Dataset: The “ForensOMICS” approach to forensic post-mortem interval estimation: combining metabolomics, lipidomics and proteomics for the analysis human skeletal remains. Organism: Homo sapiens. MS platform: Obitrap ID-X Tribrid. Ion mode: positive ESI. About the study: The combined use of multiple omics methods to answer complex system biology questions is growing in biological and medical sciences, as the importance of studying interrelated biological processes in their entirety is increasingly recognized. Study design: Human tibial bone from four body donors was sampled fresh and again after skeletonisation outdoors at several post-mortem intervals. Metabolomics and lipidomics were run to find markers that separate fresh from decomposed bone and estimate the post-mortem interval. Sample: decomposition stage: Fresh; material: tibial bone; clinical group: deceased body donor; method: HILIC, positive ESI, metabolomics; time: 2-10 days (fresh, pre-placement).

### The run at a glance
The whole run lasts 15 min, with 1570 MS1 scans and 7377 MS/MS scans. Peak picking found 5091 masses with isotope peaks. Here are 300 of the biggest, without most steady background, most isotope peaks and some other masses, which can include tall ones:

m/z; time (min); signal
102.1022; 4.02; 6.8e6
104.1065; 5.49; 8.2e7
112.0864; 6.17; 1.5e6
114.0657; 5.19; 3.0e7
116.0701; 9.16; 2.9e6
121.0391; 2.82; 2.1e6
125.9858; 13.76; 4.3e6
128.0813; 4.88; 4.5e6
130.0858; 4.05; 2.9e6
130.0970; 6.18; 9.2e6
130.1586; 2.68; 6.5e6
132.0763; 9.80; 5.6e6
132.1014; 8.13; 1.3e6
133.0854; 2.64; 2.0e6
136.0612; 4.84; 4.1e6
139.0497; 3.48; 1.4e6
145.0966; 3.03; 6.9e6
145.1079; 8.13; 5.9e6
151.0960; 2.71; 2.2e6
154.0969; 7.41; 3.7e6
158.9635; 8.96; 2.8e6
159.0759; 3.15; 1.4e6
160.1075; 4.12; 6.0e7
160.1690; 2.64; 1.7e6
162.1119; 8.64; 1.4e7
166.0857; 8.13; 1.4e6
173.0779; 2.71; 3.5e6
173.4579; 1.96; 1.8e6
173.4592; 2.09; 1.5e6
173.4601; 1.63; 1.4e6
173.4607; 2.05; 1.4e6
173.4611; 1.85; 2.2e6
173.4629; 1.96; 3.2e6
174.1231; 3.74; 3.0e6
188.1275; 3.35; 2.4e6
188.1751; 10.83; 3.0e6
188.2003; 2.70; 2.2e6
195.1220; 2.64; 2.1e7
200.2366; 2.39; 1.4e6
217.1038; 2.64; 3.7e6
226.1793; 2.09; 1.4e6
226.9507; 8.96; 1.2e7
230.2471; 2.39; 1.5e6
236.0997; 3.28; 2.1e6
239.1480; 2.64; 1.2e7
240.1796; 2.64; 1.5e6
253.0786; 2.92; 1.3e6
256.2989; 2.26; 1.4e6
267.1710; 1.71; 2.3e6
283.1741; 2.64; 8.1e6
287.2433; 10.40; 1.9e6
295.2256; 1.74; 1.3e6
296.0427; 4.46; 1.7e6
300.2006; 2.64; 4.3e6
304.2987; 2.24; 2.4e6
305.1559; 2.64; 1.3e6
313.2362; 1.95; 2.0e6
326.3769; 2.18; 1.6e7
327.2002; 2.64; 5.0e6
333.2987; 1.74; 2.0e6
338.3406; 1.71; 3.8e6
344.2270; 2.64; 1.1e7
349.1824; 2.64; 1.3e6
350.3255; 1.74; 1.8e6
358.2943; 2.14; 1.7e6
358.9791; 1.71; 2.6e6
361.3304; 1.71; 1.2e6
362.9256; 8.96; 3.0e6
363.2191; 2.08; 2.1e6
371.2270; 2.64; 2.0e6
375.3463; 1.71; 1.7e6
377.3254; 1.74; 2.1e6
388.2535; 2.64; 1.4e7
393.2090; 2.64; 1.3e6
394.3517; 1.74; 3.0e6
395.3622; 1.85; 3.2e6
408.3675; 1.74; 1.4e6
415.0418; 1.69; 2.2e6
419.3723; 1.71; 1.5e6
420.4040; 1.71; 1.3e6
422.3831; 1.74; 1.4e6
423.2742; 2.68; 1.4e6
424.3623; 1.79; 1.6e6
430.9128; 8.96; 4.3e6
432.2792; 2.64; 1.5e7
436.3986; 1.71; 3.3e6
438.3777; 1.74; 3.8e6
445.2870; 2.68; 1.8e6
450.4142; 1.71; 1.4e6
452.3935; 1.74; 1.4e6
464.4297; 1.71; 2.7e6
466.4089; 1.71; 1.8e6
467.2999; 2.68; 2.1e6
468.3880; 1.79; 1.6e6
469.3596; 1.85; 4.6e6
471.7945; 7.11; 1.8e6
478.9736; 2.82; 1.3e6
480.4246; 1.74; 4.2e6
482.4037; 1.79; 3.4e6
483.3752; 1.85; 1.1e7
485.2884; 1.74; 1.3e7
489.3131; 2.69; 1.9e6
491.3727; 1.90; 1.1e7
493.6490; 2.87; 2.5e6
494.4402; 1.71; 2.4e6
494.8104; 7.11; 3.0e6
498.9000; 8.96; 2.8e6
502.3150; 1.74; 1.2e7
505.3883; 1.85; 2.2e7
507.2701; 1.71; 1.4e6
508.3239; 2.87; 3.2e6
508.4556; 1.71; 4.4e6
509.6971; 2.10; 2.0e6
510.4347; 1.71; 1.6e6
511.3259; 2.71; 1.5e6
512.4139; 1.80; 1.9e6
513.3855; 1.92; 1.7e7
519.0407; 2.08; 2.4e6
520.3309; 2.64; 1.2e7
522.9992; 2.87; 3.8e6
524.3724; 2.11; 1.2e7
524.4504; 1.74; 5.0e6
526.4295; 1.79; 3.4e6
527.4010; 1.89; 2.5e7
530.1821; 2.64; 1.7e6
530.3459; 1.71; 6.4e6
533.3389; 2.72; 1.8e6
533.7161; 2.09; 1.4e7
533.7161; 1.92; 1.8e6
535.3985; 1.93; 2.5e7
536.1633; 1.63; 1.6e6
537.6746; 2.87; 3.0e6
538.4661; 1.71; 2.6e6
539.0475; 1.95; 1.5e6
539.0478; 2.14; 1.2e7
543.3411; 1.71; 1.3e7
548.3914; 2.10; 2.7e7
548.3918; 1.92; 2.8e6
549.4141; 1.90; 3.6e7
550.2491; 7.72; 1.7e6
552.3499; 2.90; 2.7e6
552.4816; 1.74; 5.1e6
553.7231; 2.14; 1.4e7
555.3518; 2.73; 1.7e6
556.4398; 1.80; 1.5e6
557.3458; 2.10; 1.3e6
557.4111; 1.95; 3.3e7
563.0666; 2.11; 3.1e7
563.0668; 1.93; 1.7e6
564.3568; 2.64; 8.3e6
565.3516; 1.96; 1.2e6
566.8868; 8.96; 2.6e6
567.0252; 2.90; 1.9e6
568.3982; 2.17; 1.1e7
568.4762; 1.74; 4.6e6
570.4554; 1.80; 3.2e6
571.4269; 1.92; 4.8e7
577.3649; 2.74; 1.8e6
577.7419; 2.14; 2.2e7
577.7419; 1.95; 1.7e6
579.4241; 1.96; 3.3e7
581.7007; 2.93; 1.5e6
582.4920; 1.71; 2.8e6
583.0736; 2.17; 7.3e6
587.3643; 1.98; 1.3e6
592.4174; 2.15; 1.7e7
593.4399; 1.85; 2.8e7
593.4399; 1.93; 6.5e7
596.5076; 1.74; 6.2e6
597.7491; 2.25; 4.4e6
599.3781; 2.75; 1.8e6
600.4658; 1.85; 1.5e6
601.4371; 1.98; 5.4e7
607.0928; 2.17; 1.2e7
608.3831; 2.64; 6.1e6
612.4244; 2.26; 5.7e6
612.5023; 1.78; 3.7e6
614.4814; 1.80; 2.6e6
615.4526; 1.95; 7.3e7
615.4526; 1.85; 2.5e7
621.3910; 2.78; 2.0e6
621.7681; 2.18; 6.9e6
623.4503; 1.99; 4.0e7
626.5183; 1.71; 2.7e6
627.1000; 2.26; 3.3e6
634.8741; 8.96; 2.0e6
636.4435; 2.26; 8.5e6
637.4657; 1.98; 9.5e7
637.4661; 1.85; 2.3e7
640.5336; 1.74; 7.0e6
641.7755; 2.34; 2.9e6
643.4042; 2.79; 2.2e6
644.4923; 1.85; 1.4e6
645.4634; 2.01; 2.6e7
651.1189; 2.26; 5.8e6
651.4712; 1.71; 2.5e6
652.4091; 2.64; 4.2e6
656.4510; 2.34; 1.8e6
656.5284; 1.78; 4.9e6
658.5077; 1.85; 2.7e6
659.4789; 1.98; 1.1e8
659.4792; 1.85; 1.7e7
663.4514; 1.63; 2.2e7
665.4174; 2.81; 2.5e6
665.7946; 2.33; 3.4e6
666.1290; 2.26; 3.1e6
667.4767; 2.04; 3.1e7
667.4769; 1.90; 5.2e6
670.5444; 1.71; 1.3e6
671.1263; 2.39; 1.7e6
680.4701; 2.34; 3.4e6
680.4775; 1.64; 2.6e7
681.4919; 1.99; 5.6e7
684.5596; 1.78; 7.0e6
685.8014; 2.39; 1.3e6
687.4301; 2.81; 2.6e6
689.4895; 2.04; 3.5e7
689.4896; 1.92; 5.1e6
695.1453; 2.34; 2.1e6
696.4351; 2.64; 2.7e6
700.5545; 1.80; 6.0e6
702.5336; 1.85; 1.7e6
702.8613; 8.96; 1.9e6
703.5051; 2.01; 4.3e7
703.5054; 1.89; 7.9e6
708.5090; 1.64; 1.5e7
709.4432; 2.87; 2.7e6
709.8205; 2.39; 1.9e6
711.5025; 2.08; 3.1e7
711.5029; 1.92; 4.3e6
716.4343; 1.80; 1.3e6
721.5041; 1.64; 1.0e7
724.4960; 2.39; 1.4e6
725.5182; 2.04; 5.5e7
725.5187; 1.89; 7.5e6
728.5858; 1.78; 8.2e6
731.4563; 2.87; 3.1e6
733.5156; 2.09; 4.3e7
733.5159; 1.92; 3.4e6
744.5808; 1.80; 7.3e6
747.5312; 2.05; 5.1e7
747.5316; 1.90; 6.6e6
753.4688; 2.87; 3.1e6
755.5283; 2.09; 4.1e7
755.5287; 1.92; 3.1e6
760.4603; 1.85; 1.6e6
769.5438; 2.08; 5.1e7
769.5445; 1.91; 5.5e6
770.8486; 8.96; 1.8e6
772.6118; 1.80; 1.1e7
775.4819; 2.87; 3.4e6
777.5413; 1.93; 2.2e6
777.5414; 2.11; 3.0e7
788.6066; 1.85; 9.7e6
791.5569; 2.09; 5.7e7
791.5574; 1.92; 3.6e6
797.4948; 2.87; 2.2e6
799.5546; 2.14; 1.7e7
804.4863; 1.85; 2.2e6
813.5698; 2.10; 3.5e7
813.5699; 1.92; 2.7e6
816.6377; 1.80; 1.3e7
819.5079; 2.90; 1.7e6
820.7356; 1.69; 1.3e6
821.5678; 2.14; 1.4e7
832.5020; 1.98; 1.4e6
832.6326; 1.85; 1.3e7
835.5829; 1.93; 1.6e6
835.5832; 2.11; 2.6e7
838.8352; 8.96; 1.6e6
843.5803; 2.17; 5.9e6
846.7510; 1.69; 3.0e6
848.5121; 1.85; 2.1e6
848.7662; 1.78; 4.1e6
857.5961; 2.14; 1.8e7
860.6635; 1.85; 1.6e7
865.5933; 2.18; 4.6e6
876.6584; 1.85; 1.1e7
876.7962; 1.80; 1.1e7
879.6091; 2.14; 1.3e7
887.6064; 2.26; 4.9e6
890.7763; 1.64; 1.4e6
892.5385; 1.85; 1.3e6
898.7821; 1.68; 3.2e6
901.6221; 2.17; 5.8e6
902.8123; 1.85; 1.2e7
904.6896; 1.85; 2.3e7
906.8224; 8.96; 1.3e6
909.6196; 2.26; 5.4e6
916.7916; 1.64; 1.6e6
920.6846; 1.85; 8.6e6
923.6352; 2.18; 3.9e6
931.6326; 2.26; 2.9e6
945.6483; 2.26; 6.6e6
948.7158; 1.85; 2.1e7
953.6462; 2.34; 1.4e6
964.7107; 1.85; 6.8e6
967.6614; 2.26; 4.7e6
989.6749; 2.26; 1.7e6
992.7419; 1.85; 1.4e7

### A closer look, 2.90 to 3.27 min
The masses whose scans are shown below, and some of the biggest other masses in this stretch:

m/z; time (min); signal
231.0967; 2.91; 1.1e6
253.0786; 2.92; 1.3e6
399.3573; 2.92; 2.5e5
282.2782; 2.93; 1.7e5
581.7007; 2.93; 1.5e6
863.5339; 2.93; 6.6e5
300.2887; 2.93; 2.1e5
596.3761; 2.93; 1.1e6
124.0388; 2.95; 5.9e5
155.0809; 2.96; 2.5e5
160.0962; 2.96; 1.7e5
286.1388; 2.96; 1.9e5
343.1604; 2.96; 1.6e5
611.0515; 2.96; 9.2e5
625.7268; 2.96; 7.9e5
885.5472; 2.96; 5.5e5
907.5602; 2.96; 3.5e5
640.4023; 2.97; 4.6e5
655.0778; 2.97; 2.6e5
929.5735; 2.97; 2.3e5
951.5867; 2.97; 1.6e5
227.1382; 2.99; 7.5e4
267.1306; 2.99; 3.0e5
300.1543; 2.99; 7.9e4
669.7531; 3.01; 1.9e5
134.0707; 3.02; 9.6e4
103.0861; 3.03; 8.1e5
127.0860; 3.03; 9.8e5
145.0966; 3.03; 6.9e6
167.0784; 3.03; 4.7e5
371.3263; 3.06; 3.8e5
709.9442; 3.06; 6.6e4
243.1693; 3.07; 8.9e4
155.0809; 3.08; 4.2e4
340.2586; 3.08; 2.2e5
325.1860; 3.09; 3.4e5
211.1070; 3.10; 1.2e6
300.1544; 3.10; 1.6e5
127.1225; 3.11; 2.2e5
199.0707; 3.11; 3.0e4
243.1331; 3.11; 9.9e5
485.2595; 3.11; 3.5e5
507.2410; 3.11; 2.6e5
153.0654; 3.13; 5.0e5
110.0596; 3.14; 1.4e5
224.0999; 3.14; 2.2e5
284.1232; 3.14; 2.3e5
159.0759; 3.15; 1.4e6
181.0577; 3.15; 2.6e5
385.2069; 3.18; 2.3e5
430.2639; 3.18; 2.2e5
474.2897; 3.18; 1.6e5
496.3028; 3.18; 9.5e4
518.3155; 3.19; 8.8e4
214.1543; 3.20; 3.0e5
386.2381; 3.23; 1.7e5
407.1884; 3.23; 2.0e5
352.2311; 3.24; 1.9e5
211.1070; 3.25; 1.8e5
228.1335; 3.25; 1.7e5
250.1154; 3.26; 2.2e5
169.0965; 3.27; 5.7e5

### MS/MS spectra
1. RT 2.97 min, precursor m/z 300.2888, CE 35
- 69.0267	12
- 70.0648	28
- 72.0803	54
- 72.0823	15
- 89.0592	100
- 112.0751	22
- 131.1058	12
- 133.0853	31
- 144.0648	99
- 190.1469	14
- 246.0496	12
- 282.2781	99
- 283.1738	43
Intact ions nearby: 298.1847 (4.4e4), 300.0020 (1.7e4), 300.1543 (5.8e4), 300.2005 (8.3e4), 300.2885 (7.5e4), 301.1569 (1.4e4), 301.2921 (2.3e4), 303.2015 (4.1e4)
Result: The ion is C18H38NO2+.
Annotated peaks:
  70.0648 C4H8N+
  72.0803 C4H10N+
  112.0751 C6H10NO+
  131.1058 C7H15O2+
  282.2781 C18H36NO+

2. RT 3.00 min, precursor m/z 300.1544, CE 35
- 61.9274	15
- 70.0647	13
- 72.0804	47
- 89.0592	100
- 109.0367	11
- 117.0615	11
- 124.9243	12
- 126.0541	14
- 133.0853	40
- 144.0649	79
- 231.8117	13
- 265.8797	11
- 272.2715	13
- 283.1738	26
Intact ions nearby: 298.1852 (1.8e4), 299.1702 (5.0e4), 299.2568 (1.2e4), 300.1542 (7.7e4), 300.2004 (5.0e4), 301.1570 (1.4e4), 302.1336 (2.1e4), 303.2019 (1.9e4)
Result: Likely formula C13H21N3O5 ([M+H]+, ion C13H22N3O5+).
Annotated peaks:
  70.0647 C4H8N+
  72.0804 C4H10N+
  89.0592 C4H9O2+
  126.0541 C6H8NO2+
  133.0853 C6H13O3+
  144.0649 C6H10NO3+

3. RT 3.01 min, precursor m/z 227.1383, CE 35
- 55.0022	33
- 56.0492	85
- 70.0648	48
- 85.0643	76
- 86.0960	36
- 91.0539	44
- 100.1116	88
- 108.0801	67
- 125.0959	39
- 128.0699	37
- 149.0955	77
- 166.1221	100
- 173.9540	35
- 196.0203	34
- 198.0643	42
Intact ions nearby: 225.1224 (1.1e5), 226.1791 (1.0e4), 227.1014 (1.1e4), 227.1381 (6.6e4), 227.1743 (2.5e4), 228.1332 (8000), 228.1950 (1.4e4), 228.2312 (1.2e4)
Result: Tentative composition C11H19N2O3+.
Annotated peaks:
  56.0492 C3H6N+
  70.0648 C4H8N+
  85.0643 C5H9O+
  86.0960 C5H12N+
  91.0539 C7H7+
  100.1116 C6H14N+
  108.0801 C7H10N+
  125.0959 C8H13O+
  128.0699 C6H10NO2+
  149.0955 C10H13O+
  166.1221 C10H16NO+

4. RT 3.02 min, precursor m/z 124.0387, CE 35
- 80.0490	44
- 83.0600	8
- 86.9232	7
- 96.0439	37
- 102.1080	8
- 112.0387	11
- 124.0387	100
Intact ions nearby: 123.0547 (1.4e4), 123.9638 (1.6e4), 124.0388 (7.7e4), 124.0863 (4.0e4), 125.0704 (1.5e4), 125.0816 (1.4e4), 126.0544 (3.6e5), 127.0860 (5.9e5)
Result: [M+H]+ of C6H5NO2, probably nicotinic acid, O=C(O)c1cccnc1. Class: Pyridines and derivatives.
Ranked candidates for C6H5NO2 [M+H]+:
  0.73 nicotinic acid, O=C(O)c1cccnc1
  0.07 Isonicotinic acid, O=C(O)c1ccncc1
  0.03 1,4-dihydrofuro[3,4-b]pyrrol-6-one, O=C1OCc2cc[nH]c21
  0.17 other
Annotated peaks:
  80.0490 C5H6N+
  96.0439 C5H6NO+
  124.0387 C6H6NO2+ precursor

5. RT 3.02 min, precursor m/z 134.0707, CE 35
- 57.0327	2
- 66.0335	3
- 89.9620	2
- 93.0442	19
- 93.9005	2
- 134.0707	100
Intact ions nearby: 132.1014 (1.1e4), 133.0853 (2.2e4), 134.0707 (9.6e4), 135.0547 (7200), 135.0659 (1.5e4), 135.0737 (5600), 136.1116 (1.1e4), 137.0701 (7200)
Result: The ion is C7H8N3+.
Annotated peaks:
  66.0335 C4H4N+
  93.0442 C5H5N2+
  134.0707 C7H8N3+ precursor

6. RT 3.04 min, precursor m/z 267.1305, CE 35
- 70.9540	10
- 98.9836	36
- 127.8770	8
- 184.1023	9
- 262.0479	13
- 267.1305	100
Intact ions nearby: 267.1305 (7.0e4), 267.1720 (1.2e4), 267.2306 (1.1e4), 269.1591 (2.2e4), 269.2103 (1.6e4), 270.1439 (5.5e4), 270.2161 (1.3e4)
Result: Tentative composition C11H20N2NaO4+. A better scan would help confirm this.

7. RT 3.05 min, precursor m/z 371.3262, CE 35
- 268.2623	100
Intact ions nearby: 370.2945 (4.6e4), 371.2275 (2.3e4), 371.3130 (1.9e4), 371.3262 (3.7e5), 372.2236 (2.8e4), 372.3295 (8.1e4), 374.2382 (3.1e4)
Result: [M]+ of Myristamidopropyl betaine (C21H43N2O3); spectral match. CCCCCCCCCCCCCC(=O)NCCC[N+](C)(C)CC(=O)O The spectrum does not place double bonds or branches.
Annotated peaks:
  268.2623 C17H34NO+

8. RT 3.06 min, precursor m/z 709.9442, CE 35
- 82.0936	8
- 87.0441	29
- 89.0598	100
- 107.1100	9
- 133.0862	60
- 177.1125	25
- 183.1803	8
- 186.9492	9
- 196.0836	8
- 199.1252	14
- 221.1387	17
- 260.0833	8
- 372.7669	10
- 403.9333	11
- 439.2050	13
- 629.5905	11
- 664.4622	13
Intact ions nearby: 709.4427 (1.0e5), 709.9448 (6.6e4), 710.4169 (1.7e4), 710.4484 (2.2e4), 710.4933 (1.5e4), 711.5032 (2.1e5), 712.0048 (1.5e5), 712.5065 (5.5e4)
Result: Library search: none. No formula scored well. The spectrum may be mixed.

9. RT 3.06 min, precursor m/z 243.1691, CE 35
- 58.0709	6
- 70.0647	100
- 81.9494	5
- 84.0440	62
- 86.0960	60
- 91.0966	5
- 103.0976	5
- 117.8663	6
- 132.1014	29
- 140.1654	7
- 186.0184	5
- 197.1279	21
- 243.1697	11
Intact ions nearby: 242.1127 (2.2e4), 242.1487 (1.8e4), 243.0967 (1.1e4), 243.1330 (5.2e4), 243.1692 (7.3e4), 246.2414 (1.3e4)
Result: Likely formula C12H22N2O3 ([M+H]+, ion C12H23N2O3+). Class: Carboxylic acids and derivatives.
Annotated peaks:
  70.0647 C4H8N+
  84.0440 C4H6NO+
  86.0960 C5H12N+
  132.1014 C6H14NO2+
  197.1279 C10H17N2O2+
  243.1697 C12H23N2O3+ precursor

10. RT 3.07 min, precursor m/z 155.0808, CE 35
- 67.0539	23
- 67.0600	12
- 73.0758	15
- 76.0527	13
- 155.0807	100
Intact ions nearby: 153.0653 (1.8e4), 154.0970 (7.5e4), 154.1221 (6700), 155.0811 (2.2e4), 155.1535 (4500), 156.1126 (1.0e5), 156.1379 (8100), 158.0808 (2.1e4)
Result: Tentative composition C7H11N2O2+.
Annotated peaks:
  67.0539 C5H7+
  73.0758 C3H9N2+
  155.0807 C7H11N2O2+ precursor

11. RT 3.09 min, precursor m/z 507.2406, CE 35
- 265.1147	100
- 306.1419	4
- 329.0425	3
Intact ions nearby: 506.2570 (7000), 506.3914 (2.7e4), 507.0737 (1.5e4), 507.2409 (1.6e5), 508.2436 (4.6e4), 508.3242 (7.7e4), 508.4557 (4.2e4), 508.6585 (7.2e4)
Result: Tentative composition C22H36N4NaO8+.
Annotated peaks:
  265.1147 C11H18N2NaO4+

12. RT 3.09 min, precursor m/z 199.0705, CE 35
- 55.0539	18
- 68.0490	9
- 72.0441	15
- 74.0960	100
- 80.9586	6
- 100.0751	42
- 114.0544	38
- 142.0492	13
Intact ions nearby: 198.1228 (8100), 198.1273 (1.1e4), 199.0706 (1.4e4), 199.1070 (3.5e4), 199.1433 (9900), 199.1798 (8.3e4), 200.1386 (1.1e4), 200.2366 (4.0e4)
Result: The ion is C8H11N2O4+. A better scan would help confirm this. The spectrum may be mixed.
Annotated peaks:
  55.0539 C4H7+
  68.0490 C4H6N+
  72.0441 C3H6NO+
  100.0751 C5H10NO+
  114.0544 C5H8NO2+
  142.0492 C6H8NO3+

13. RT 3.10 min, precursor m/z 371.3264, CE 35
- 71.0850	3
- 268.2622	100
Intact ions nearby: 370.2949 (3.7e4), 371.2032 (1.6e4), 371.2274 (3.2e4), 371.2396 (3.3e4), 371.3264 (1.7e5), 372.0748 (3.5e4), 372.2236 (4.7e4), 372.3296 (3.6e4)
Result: Tentative composition C21H43N2O3+.
Annotated peaks:
  268.2622 C17H34NO+

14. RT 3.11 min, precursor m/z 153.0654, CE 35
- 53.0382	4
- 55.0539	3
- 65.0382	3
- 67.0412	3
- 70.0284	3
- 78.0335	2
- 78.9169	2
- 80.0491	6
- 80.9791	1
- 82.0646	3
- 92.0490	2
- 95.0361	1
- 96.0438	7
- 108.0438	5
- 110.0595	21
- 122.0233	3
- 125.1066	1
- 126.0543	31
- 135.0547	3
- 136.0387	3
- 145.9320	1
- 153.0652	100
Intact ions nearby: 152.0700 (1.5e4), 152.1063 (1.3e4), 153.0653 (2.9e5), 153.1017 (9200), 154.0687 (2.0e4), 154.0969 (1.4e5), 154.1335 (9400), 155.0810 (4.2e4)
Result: C7H8N2O2, seen as [M+H]+; assigned to N1-Methyl-2-pyridone-5-carboxamide, Cn1cc(C(N)=O)ccc1=O. Class: Pyridines and derivatives.
Ranked candidates for C7H8N2O2 [M+H]+:
  0.95 N1-Methyl-2-pyridone-5-carboxamide, Cn1cc(C(N)=O)ccc1=O
  0.05 other
Annotated peaks:
  53.0382 C4H5+
  55.0539 C4H7+
  65.0382 C5H5+
  70.0284 C3H4NO+
  78.0335 C5H4N+
  80.0491 C5H6N+
  82.0646 C5H8N+
  92.0490 C6H6N+
  96.0438 C5H6NO+
  108.0438 C6H6NO+
  110.0595 C6H8NO+
  122.0233 C6H4NO2+
  126.0543 C6H8NO2+
  135.0547 C7H7N2O+
  136.0387 C7H6NO2+
  153.0652 C7H9N2O2+ precursor

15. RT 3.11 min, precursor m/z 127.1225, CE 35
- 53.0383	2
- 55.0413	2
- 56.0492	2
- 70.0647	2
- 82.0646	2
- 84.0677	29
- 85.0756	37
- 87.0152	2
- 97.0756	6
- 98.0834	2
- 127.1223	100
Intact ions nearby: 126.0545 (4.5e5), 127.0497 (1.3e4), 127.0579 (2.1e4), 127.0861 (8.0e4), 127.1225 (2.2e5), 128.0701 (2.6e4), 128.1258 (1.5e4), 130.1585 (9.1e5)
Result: The ion is C7H15N2+.
Annotated peaks:
  53.0383 C4H5+
  56.0492 C3H6N+
  70.0647 C4H8N+
  82.0646 C5H8N+
  85.0756 C4H9N2+
  97.0756 C5H9N2+
  127.1223 C7H15N2+ precursor

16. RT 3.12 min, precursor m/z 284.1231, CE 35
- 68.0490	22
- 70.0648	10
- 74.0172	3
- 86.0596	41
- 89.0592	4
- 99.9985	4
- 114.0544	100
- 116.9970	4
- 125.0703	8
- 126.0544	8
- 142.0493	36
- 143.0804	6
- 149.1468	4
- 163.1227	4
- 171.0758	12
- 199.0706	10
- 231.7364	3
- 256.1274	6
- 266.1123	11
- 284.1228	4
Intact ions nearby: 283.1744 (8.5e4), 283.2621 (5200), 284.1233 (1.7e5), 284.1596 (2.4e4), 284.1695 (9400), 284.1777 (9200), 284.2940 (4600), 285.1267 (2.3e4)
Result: The ion is C12H18N3O5+. Class: Carboxylic acids and derivatives.
Annotated peaks:
  68.0490 C4H6N+
  70.0648 C4H8N+
  86.0596 C4H8NO+
  89.0592 C4H9O2+
  114.0544 C5H8NO2+
  125.0703 C6H9N2O+
  126.0544 C6H8NO2+
  142.0493 C6H8NO3+
  143.0804 C6H11N2O2+
  171.0758 C7H11N2O3+
  199.0706 C8H11N2O4+
  256.1274 C11H18N3O4+
  266.1123 C12H16N3O4+
  284.1228 C12H18N3O5+ precursor

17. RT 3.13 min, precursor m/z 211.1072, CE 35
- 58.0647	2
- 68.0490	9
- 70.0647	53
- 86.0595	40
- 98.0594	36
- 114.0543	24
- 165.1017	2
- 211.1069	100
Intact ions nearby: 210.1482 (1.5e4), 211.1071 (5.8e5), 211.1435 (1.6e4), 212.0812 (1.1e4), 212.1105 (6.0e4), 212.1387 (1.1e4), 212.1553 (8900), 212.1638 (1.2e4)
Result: Tentatively Cyclic-Pro-hyp, O=C1C2CC(O)CN2C(=O)C2CCCN12 or a related isomer (C10H14N2O3, [M+H]+). Class: Carboxylic acids and derivatives.
Annotated peaks:
  58.0647 C3H8N+
  68.0490 C4H6N+
  70.0647 C4H8N+
  86.0595 C4H8NO+
  98.0594 C5H8NO+
  114.0543 C5H8NO2+
  211.1069 C10H15N2O3+ precursor

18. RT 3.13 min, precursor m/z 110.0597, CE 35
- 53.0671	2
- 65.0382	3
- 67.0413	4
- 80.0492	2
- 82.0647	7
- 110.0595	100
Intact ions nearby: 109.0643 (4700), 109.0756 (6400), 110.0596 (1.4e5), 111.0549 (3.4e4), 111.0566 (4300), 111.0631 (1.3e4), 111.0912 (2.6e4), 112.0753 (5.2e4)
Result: Appears at about the same time as scan 14, which has this ion among its fragments, so it may be a piece broken off in the ion source. Going by this scan only: The ion is C6H8NO+. May be an in-source fragment.
Annotated peaks:
  65.0382 C5H5+
  80.0492 C5H6N+
  82.0647 C5H8N+
  110.0595 C6H8NO+ precursor

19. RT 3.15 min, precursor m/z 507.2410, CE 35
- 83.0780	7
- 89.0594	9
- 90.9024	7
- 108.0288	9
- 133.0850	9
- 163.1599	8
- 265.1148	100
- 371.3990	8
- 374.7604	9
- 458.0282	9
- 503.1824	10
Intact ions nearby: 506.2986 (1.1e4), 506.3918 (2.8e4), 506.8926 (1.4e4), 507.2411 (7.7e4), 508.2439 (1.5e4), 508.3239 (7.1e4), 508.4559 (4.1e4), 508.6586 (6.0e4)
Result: Tentative composition C22H36N4NaO8+. A better scan would help confirm this.
Annotated peaks:
  89.0594 C4H9O2+
  108.0288 C2H6NO4+
  133.0850 C6H13O3+
  265.1148 C11H18N2NaO4+

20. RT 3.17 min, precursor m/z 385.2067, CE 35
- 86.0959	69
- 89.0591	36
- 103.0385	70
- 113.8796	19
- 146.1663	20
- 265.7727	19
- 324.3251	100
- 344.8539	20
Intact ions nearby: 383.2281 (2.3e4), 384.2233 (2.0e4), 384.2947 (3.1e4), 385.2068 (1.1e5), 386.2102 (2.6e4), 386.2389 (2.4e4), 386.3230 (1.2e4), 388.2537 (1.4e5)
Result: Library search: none. No formula scored well.

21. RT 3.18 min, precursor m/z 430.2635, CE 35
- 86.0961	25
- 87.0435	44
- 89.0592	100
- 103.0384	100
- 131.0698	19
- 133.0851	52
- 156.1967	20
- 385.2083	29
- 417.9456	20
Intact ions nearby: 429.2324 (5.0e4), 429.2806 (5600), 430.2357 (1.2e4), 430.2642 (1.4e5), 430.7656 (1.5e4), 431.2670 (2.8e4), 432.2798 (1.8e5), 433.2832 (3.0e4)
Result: The ion is C18H40NO10+.
Annotated peaks:
  87.0435 C4H7O2+
  89.0592 C4H9O2+
  103.0384 C4H7O3+
  131.0698 C6H11O3+
  133.0851 C6H13O3+

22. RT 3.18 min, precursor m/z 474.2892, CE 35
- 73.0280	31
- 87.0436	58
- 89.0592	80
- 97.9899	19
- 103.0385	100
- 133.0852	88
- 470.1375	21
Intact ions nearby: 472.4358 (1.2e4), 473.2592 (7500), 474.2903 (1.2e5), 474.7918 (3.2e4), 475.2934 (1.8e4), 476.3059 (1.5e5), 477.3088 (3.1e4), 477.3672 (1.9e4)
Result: Likely formula C20H40O11 ([M+NH4]+, ion C20H44NO11+).
Ranked candidates for C20H40O11 [M+NH4]+:
  0.13 CCOC(=O)COCCOCCOCCOCCOCCOCCOCCOCCO (in silico)
  0.06 COC(=O)CCOCCOCCOCCOCCOCCOCCOCCOCCO
  0.81 other
Annotated peaks:
  73.0280 C3H5O2+
  87.0436 C4H7O2+
  89.0592 C4H9O2+
  103.0385 C4H7O3+
  133.0852 C6H13O3+

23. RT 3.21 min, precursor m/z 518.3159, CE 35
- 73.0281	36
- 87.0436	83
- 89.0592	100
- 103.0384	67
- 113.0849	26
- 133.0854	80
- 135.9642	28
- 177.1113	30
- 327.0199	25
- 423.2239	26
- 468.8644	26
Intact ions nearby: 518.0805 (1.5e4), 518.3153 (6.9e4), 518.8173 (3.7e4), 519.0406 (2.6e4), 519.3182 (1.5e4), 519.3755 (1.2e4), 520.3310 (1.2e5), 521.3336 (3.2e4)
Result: Likely formula C22H44O12 ([M+NH4]+, ion C22H48NO12+).
Ranked candidates:
  0.10 COC(=O)CCOCCOCCOCCOCCOCCOCCOCCOCCOCCO as [M+NH4]+
  0.07 OCCOCCOCCOCCOCCOC=COCCOCCOCCOCCOCCO as [M+NH4]+ (in silico)
  0.03 NOCCOCCOCCOCCOCCOCCOCCOCCOCCOCCOCCO as [M+H]+
  0.80 other
Annotated peaks:
  73.0281 C3H5O2+
  87.0436 C4H7O2+
  89.0592 C4H9O2+
  103.0384 C4H7O3+
  133.0854 C6H13O3+
  177.1113 C8H17O4+

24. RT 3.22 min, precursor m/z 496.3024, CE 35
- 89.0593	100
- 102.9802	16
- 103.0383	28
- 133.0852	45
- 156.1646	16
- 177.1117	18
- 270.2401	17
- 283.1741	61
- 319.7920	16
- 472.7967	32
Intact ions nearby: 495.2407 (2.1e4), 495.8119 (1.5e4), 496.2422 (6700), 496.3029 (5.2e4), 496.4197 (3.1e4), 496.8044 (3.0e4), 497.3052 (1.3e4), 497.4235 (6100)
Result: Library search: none. No formula scored well. The spectrum may be mixed.

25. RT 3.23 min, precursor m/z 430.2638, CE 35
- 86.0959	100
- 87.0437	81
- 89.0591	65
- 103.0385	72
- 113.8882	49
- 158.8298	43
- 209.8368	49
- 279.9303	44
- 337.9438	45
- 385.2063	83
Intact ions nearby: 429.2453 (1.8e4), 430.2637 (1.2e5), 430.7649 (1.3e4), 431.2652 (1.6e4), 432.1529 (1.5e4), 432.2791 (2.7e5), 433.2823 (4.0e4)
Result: The ion is C18H40NO10+. A better scan would help confirm this.
Annotated peaks:
  87.0437 C4H7O2+
  89.0591 C4H9O2+
  103.0385 C4H7O3+

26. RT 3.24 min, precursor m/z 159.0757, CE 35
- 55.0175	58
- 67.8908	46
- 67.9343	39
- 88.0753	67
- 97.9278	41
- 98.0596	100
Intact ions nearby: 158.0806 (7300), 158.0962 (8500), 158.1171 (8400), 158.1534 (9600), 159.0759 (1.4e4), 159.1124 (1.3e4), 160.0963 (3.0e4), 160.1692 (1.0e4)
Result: Likely formula C6H10N2O3 ([M+H]+, ion C6H11N2O3+). The spectrum may be mixed.
Ranked candidates for C6H10N2O3 [M+H]+:
  0.11 2-(prop-2-enoylamino)ethyl carbamate, C=CC(=O)NCCOC(N)=O
  0.04 1-(Hydroxymethyl)-5,5-dimethylhydantoin, CC1(C)C(=O)NC(=O)N1CO
  0.85 other
Annotated peaks:
  55.0175 C3H3O+
  88.0753 C4H10NO+
  98.0596 C5H8NO+

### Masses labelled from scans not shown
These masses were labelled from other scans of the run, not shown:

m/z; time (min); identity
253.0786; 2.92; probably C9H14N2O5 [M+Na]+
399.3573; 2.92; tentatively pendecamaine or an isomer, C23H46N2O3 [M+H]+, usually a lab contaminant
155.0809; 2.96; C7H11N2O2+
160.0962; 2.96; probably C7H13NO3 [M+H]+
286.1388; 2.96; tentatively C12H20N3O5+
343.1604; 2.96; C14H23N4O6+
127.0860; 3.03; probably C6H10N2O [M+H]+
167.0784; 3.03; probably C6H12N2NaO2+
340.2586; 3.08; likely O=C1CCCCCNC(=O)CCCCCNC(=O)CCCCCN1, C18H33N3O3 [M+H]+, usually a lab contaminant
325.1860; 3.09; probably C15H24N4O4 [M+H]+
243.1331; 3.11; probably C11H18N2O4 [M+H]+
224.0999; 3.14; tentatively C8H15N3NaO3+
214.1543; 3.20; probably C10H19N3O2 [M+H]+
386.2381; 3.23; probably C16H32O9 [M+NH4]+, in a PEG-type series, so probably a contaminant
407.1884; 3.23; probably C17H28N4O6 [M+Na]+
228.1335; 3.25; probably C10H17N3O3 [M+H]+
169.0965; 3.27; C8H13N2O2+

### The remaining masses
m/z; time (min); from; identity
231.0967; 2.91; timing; probably [M+H]+ of the molecule that gives 253.0786 (C9H14N2O5)
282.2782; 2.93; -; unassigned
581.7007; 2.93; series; likely an ethoxylated polymer, one of a series with steps of C2H4O
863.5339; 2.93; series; likely an ethoxylated polymer, one of a series with steps of C2H4O
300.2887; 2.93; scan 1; C18H38NO2+
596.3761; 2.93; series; likely an ethoxylated polymer, one of a series with steps of C2H4O
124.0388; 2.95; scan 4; likely nicotinic acid, C6H5NO2 [M+H]+
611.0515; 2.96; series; likely an ethoxylated polymer, one of a series with steps of C2H4O
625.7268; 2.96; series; likely an ethoxylated polymer, one of a series with steps of C2H4O
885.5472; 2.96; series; likely an ethoxylated polymer, one of a series with steps of C2H4O
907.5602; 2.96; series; likely an ethoxylated polymer, one of a series with steps of C2H4O
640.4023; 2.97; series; likely an ethoxylated polymer, one of a series with steps of C2H4O
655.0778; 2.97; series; likely an ethoxylated polymer, one of a series with steps of C2H4O
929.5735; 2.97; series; likely an ethoxylated polymer, one of a series with steps of C2H4O
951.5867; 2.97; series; likely an ethoxylated polymer, one of a series with steps of C2H4O
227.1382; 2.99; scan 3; tentatively C11H19N2O3+
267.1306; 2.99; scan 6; tentatively C11H20N2NaO4+
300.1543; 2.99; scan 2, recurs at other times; probably C13H21N3O5 [M+H]+ (perhaps background, or a peak's tail)
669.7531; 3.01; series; likely an ethoxylated polymer, one of a series with steps of C2H4O
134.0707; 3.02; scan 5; C7H8N3+
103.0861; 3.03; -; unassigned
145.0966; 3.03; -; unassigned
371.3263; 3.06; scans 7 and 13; putatively Myristamidopropyl betaine or an isomer, C21H43N2O3 [M]+, usually a lab contaminant
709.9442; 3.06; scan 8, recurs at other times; unassigned (perhaps background, or a peak's tail)
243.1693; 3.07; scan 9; probably C12H22N2O3 [M+H]+
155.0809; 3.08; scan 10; tentatively C7H11N2O2+
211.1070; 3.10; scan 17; tentatively Cyclic-Pro-hyp or an isomer, C10H14N2O3 [M+H]+
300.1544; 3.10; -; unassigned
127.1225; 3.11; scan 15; C7H15N2+
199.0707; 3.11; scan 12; probably C8H11N2O4+ (the spectrum may be mixed)
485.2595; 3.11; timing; probably [2M+H]+ of the molecule that gives 243.1331 (C11H18N2O4)
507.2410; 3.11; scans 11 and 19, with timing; probably [2M+Na]+ of the molecule that gives 243.1331 (C11H18N2O4)
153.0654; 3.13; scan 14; N1-Methyl-2-pyridone-5-carboxamide, C7H8N2O2 [M+H]+
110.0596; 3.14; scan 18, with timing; C6H8NO+, probably an in-source fragment of the molecule that gives 153.0654 (N1-Methyl-2-pyridone-5-carboxamide)
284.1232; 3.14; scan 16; C12H18N3O5+
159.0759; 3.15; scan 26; probably C6H10N2O3 [M+H]+ (the spectrum may be mixed)
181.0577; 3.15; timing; probably [M+Na]+ of the molecule that gives 159.0759 (C6H10N2O3)
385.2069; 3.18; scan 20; unassigned
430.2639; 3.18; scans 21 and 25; C18H40NO10+, in a PEG-type series, so probably a contaminant
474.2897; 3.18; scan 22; probably C20H40O11 [M+NH4]+, in a PEG-type series, so probably a contaminant
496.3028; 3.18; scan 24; unassigned
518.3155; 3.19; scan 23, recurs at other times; probably C22H44O12 [M+NH4]+ (perhaps background, or a peak's tail)
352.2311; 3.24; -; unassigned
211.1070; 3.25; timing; probably [M+H-NH3]+ of the molecule that gives 228.1335 (C10H17N3O3)
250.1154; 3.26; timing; probably [M+Na]+ of the molecule that gives 228.1335 (C10H17N3O3)

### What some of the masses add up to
- At 2.92 min, 2 masses probably come from one molecule, C9H14N2O5: 253.0786 [M+Na]+ and 231.0967 [M+H]+.
- At 3.11 min, 3 masses probably come from one molecule, C11H18N2O4: 243.1331 [M+H]+, 485.2595 [2M+H]+ and 507.2410 [2M+Na]+.
- At 3.13 min, 2 masses probably come from one molecule, N1-Methyl-2-pyridone-5-carboxamide (C7H8N2O2): 153.0654 [M+H]+ and 110.0596 fragment.
- At 3.15 min, 2 masses probably come from one molecule, C6H10N2O3: 159.0759 [M+H]+ and 181.0577 [M+Na]+.
- At 3.25 min, 3 masses probably come from one molecule, C10H17N3O3: 228.1335 [M+H]+, 250.1154 [M+Na]+ and 211.1070 [M+H-NH3]+.